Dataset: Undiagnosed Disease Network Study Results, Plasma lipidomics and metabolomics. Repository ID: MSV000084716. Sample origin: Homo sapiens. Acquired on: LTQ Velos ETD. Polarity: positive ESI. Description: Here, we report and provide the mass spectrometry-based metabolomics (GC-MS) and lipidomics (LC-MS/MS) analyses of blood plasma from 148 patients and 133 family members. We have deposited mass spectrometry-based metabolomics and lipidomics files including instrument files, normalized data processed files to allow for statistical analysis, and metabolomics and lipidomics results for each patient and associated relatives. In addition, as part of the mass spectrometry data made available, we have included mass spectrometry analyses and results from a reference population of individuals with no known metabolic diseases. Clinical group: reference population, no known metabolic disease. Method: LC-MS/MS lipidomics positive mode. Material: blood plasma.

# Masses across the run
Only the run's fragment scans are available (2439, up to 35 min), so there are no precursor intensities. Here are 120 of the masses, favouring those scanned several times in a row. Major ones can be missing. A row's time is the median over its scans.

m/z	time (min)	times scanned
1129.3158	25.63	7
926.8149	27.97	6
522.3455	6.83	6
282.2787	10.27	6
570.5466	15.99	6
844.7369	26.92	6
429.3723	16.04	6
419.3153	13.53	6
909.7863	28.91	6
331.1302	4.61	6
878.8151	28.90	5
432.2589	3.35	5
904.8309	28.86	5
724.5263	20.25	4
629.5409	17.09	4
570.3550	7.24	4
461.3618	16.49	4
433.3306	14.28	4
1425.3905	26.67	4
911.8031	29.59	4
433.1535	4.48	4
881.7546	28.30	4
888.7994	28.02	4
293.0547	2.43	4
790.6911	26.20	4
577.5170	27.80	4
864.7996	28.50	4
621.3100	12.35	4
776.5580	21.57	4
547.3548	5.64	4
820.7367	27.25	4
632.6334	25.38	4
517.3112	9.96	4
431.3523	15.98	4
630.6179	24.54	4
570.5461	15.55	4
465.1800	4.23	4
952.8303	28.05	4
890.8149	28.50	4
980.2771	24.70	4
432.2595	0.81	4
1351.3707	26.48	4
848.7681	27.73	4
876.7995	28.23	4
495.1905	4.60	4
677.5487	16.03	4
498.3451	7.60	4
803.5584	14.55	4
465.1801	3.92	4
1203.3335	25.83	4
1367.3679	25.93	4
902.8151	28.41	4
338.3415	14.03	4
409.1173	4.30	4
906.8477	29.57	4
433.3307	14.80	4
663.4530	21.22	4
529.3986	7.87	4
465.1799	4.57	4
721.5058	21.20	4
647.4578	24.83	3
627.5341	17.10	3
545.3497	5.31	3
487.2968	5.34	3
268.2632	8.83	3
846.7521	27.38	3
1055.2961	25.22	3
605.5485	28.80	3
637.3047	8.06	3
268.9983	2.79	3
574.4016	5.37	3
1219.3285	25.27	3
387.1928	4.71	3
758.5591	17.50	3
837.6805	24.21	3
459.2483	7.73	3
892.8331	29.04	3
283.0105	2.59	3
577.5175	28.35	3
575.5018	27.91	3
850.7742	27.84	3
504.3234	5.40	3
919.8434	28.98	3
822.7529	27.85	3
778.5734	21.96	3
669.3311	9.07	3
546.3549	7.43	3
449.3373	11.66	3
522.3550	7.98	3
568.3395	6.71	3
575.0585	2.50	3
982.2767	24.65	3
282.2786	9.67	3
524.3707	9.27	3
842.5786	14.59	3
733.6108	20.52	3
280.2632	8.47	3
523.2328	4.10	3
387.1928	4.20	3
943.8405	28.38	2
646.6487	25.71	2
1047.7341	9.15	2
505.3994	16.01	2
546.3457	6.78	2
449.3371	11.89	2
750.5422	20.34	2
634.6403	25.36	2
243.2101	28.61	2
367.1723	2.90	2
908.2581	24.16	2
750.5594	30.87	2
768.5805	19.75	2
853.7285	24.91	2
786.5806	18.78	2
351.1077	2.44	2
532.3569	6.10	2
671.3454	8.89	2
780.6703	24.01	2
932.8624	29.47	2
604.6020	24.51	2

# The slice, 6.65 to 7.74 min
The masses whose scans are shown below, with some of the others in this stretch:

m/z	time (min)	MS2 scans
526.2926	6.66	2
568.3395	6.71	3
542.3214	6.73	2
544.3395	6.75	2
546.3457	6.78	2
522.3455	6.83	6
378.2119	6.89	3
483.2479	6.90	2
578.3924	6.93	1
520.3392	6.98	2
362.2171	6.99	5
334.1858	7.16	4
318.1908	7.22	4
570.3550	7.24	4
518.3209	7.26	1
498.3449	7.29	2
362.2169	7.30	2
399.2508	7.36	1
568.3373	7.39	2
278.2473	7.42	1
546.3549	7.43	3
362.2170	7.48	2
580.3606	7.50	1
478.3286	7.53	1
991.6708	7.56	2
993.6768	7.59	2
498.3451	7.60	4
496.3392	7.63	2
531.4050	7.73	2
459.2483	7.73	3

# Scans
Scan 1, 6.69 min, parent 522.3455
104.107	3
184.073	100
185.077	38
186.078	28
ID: A weak lead: LPC 18:2, C26H50NO7P, [M+H]+. What was isolated is the M+2 isotope of that ion. (p = 0.51)

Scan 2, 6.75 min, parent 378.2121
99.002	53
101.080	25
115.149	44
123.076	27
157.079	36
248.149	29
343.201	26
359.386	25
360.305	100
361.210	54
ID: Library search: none. No confident formula.

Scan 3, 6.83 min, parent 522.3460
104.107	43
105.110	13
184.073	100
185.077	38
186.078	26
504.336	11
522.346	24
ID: A weak lead: LPC 18:2, C26H50NO7P, [M+H]+. What was isolated is the M+2 isotope of that ion. (p = 0.60)

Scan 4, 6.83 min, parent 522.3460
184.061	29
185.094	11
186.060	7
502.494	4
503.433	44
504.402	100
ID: Tentative composition C26H51NO7P+. What was isolated is the M+2 isotope of that ion.

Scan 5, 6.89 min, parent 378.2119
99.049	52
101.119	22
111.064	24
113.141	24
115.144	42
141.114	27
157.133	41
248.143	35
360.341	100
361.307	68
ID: Tentative composition C17H32NO8+. A better scan would help confirm this.

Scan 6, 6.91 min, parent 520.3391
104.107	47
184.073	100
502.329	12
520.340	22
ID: Fragments are those of a lysophosphatidylcholine. Mass fits LPC 18:2, C26H50NO7P, as [M+H]+.

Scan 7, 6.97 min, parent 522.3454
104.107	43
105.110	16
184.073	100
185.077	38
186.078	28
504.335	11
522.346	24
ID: A weak lead: LPC 18:2, C26H50NO7P, [M+H]+. What was isolated is the M+2 isotope of that ion. (p = 0.51)

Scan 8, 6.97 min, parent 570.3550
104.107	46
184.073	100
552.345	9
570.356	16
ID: [M+H]+ of LPC 22:5, C30H52NO7P (rule-based lipid annotation). Double-bond position and branching are not determined.

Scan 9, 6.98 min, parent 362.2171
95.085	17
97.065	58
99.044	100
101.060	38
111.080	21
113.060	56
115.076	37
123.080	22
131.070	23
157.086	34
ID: C17H32NO7+; most likely C17H28O7 as [M+NH4]+. No structure assigned. (p = 0.78)

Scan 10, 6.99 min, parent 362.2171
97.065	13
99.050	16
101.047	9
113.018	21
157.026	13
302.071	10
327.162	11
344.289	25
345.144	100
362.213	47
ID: The ion is C17H32NO7+. A better scan would help confirm this.

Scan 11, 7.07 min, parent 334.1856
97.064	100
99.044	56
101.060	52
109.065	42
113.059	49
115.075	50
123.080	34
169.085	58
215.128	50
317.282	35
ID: C15H28NO7+; most likely C15H24O7 as [M+NH4]+. No structure assigned. A better scan would help confirm this. (p = 0.75)

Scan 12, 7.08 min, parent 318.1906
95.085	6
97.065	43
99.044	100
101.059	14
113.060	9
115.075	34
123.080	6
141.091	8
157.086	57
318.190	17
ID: The ion is C15H28NO6+. (p = 0.99)

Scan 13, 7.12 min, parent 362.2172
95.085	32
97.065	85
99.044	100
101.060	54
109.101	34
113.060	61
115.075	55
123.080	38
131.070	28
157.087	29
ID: The ion is C17H32NO7+. (p = 0.97)

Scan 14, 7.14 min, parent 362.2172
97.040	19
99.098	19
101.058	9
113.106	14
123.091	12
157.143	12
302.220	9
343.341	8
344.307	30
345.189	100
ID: The ion is C17H32NO7+. A better scan would help confirm this.

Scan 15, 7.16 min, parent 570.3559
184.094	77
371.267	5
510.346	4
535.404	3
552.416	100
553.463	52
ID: Tentative composition C30H53NO7P+. A better scan would help confirm this. Some main peaks are unassigned, so the spectrum may be mixed.

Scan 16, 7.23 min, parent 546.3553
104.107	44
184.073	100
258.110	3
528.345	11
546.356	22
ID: Fragments are those of a lysophosphatidylcholine. Mass fits LPC 20:3, C28H52NO7P, as [M+H]+.

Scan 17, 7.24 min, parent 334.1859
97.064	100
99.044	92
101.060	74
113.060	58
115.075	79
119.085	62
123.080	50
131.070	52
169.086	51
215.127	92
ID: C15H28NO7+; most likely C15H24O7 as [M+NH4]+. No structure assigned. A better scan would help confirm this. (p = 0.74)

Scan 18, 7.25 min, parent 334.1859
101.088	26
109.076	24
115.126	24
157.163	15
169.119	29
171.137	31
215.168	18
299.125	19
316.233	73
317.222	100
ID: The ion is C15H28NO7+. A better scan would help confirm this.

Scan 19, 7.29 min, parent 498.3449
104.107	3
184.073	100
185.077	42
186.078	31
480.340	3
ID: Tentative composition C24H51NO7P+. What was isolated is the M+2 isotope of that ion. (p = 0.84)

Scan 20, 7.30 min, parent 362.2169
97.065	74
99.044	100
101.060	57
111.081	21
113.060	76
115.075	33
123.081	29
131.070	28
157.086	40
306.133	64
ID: C17H32NO7+; most likely C17H28O7 as [M+NH4]+. No structure assigned. A better scan would help confirm this. (p = 0.75)

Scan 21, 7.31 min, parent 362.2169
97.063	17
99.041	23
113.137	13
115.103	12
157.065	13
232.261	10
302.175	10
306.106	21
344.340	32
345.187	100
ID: Tentative composition C17H32NO7+. A better scan would help confirm this.

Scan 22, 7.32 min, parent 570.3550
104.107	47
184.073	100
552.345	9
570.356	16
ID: lysophosphatidylcholine; LPC 22:5; C30H52NO7P; [M+H]+.

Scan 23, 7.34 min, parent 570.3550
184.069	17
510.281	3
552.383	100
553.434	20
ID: The ion is C30H53NO7P+. A better scan would help confirm this. Some main peaks are unassigned, so the spectrum may be mixed.

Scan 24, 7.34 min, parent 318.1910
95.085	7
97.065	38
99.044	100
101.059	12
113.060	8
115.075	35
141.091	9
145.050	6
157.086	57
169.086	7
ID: C15H28NO6+; most likely C15H24O6 as [M+NH4]+. No structure assigned. (p = 0.93)

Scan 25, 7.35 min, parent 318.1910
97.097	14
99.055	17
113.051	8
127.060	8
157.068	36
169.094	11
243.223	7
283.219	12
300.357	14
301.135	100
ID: The ion is C15H28NO6+. A better scan would help confirm this. Some main peaks are unassigned, so the spectrum may be mixed.

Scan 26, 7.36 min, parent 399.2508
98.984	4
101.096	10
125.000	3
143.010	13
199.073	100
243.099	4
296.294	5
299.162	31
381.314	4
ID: Tentative: Tri(butoxyethyl)phosphate (C18H39O7P, [M+H]+), C(CCC)OCCOP(=O)(OCCOCCCC)OCCOCCCC, or a close isomer.

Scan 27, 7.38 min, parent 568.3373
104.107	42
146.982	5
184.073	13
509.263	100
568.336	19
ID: Elutes with scan 16, and the two masses fit one molecule, C28H52NO7P, as [M+H]+ there and [M+Na]+ here. The ion is then C28H52NNaO7P+.

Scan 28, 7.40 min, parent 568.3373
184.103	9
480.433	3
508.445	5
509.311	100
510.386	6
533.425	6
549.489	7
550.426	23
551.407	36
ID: Elutes with scan 16, and together they fit one molecule, C28H52NO7P, as [M+H]+ there and [M+Na]+ here. That would make the ion C28H52NNaO7P+.

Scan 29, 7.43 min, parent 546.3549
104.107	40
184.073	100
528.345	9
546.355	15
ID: [M+H]+ of LPC 20:3, C28H52NO7P (rule-based lipid annotation).

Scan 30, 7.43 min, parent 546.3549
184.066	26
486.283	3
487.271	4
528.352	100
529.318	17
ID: The ion is C28H53NO7P+. A better scan would help confirm this.

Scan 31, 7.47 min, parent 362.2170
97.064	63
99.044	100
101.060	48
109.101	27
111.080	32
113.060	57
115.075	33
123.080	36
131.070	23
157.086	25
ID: C17H32NO7+; most likely C17H28O7 as [M+NH4]+. No structure assigned. (p = 0.78)

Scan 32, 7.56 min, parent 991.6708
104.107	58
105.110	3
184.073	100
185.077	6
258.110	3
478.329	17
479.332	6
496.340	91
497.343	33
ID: The ion is C48H101N2O14P2+. (p = 0.98) Class: Glycerophospholipids.

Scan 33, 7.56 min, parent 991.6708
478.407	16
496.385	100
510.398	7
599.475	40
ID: The ion is C48H101N2O14P2+. A better scan would help confirm this. (p = 0.96)

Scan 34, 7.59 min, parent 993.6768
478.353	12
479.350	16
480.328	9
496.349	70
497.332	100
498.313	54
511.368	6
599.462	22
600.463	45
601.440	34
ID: Tentative composition C48H101N2O14P2+. What was isolated is the M+2 isotope of that ion. (p = 0.85)

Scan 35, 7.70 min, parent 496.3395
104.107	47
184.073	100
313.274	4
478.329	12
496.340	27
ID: Fragments are those of a lysophosphatidylcholine. Mass fits LPC 16:0, C24H50NO7P, as [M+H]+. Branching and the place of the chain on the backbone are not determined.

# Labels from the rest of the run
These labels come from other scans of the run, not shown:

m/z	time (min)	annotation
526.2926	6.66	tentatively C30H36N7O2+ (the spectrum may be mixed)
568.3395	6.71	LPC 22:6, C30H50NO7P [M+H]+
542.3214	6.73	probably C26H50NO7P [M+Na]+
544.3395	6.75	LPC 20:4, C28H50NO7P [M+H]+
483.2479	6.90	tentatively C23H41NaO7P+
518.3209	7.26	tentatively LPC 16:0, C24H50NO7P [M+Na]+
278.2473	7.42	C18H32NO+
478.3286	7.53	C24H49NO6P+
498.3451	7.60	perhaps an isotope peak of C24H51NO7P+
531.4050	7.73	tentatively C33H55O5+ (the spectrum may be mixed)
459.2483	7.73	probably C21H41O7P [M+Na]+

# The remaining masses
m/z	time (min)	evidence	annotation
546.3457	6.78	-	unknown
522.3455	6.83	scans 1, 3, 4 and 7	perhaps an isotope peak of C26H51NO7P+
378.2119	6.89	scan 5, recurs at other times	tentatively C17H32NO8+ (perhaps background, or a peak's tail)
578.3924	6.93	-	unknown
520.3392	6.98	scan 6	LPC 18:2, C26H50NO7P [M+H]+
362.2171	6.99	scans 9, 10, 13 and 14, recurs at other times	probably C17H28O7 [M+NH4]+ (perhaps background, or a peak's tail)
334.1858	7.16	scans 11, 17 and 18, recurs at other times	probably C15H24O7 [M+NH4]+ (perhaps background, or a peak's tail)
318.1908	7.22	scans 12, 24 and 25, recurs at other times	probably C15H24O6 [M+NH4]+ (perhaps background, or a peak's tail)
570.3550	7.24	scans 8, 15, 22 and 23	LPC 22:5, C30H52NO7P [M+H]+
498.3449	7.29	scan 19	perhaps an isotope peak of C24H51NO7P+
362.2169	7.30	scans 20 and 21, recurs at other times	probably C17H28O7 [M+NH4]+ (perhaps background, or a peak's tail)
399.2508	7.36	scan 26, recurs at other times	tentatively Tri(butoxyethyl)phosphate or an isomer, C18H39O7P [M+H]+, usually a lab contaminant (perhaps background, or a peak's tail)
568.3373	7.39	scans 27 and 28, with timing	probably [M+Na]+ of the molecule that gives 546.3549 (LPC 20:3)
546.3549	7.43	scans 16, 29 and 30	LPC 20:3, C28H52NO7P [M+H]+
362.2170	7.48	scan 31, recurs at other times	probably C17H28O7 [M+NH4]+ (perhaps background, or a peak's tail)
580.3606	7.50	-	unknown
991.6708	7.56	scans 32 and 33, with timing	probably [2M+H]+ of the molecule that gives 496.3392 (LPC 16:0)
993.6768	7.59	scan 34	perhaps an isotope peak of C48H101N2O14P2+
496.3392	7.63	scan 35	LPC 16:0, C24H50NO7P [M+H]+

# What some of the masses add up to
- At 7.43 min, 2 masses probably come from one molecule, LPC 20:3 (C28H52NO7P): 546.3549 [M+H]+ and 568.3373 [M+Na]+.
- At 7.63 min, 2 masses probably come from one molecule, LPC 16:0 (C24H50NO7P): 496.3392 [M+H]+ and 991.6708 [2M+H]+.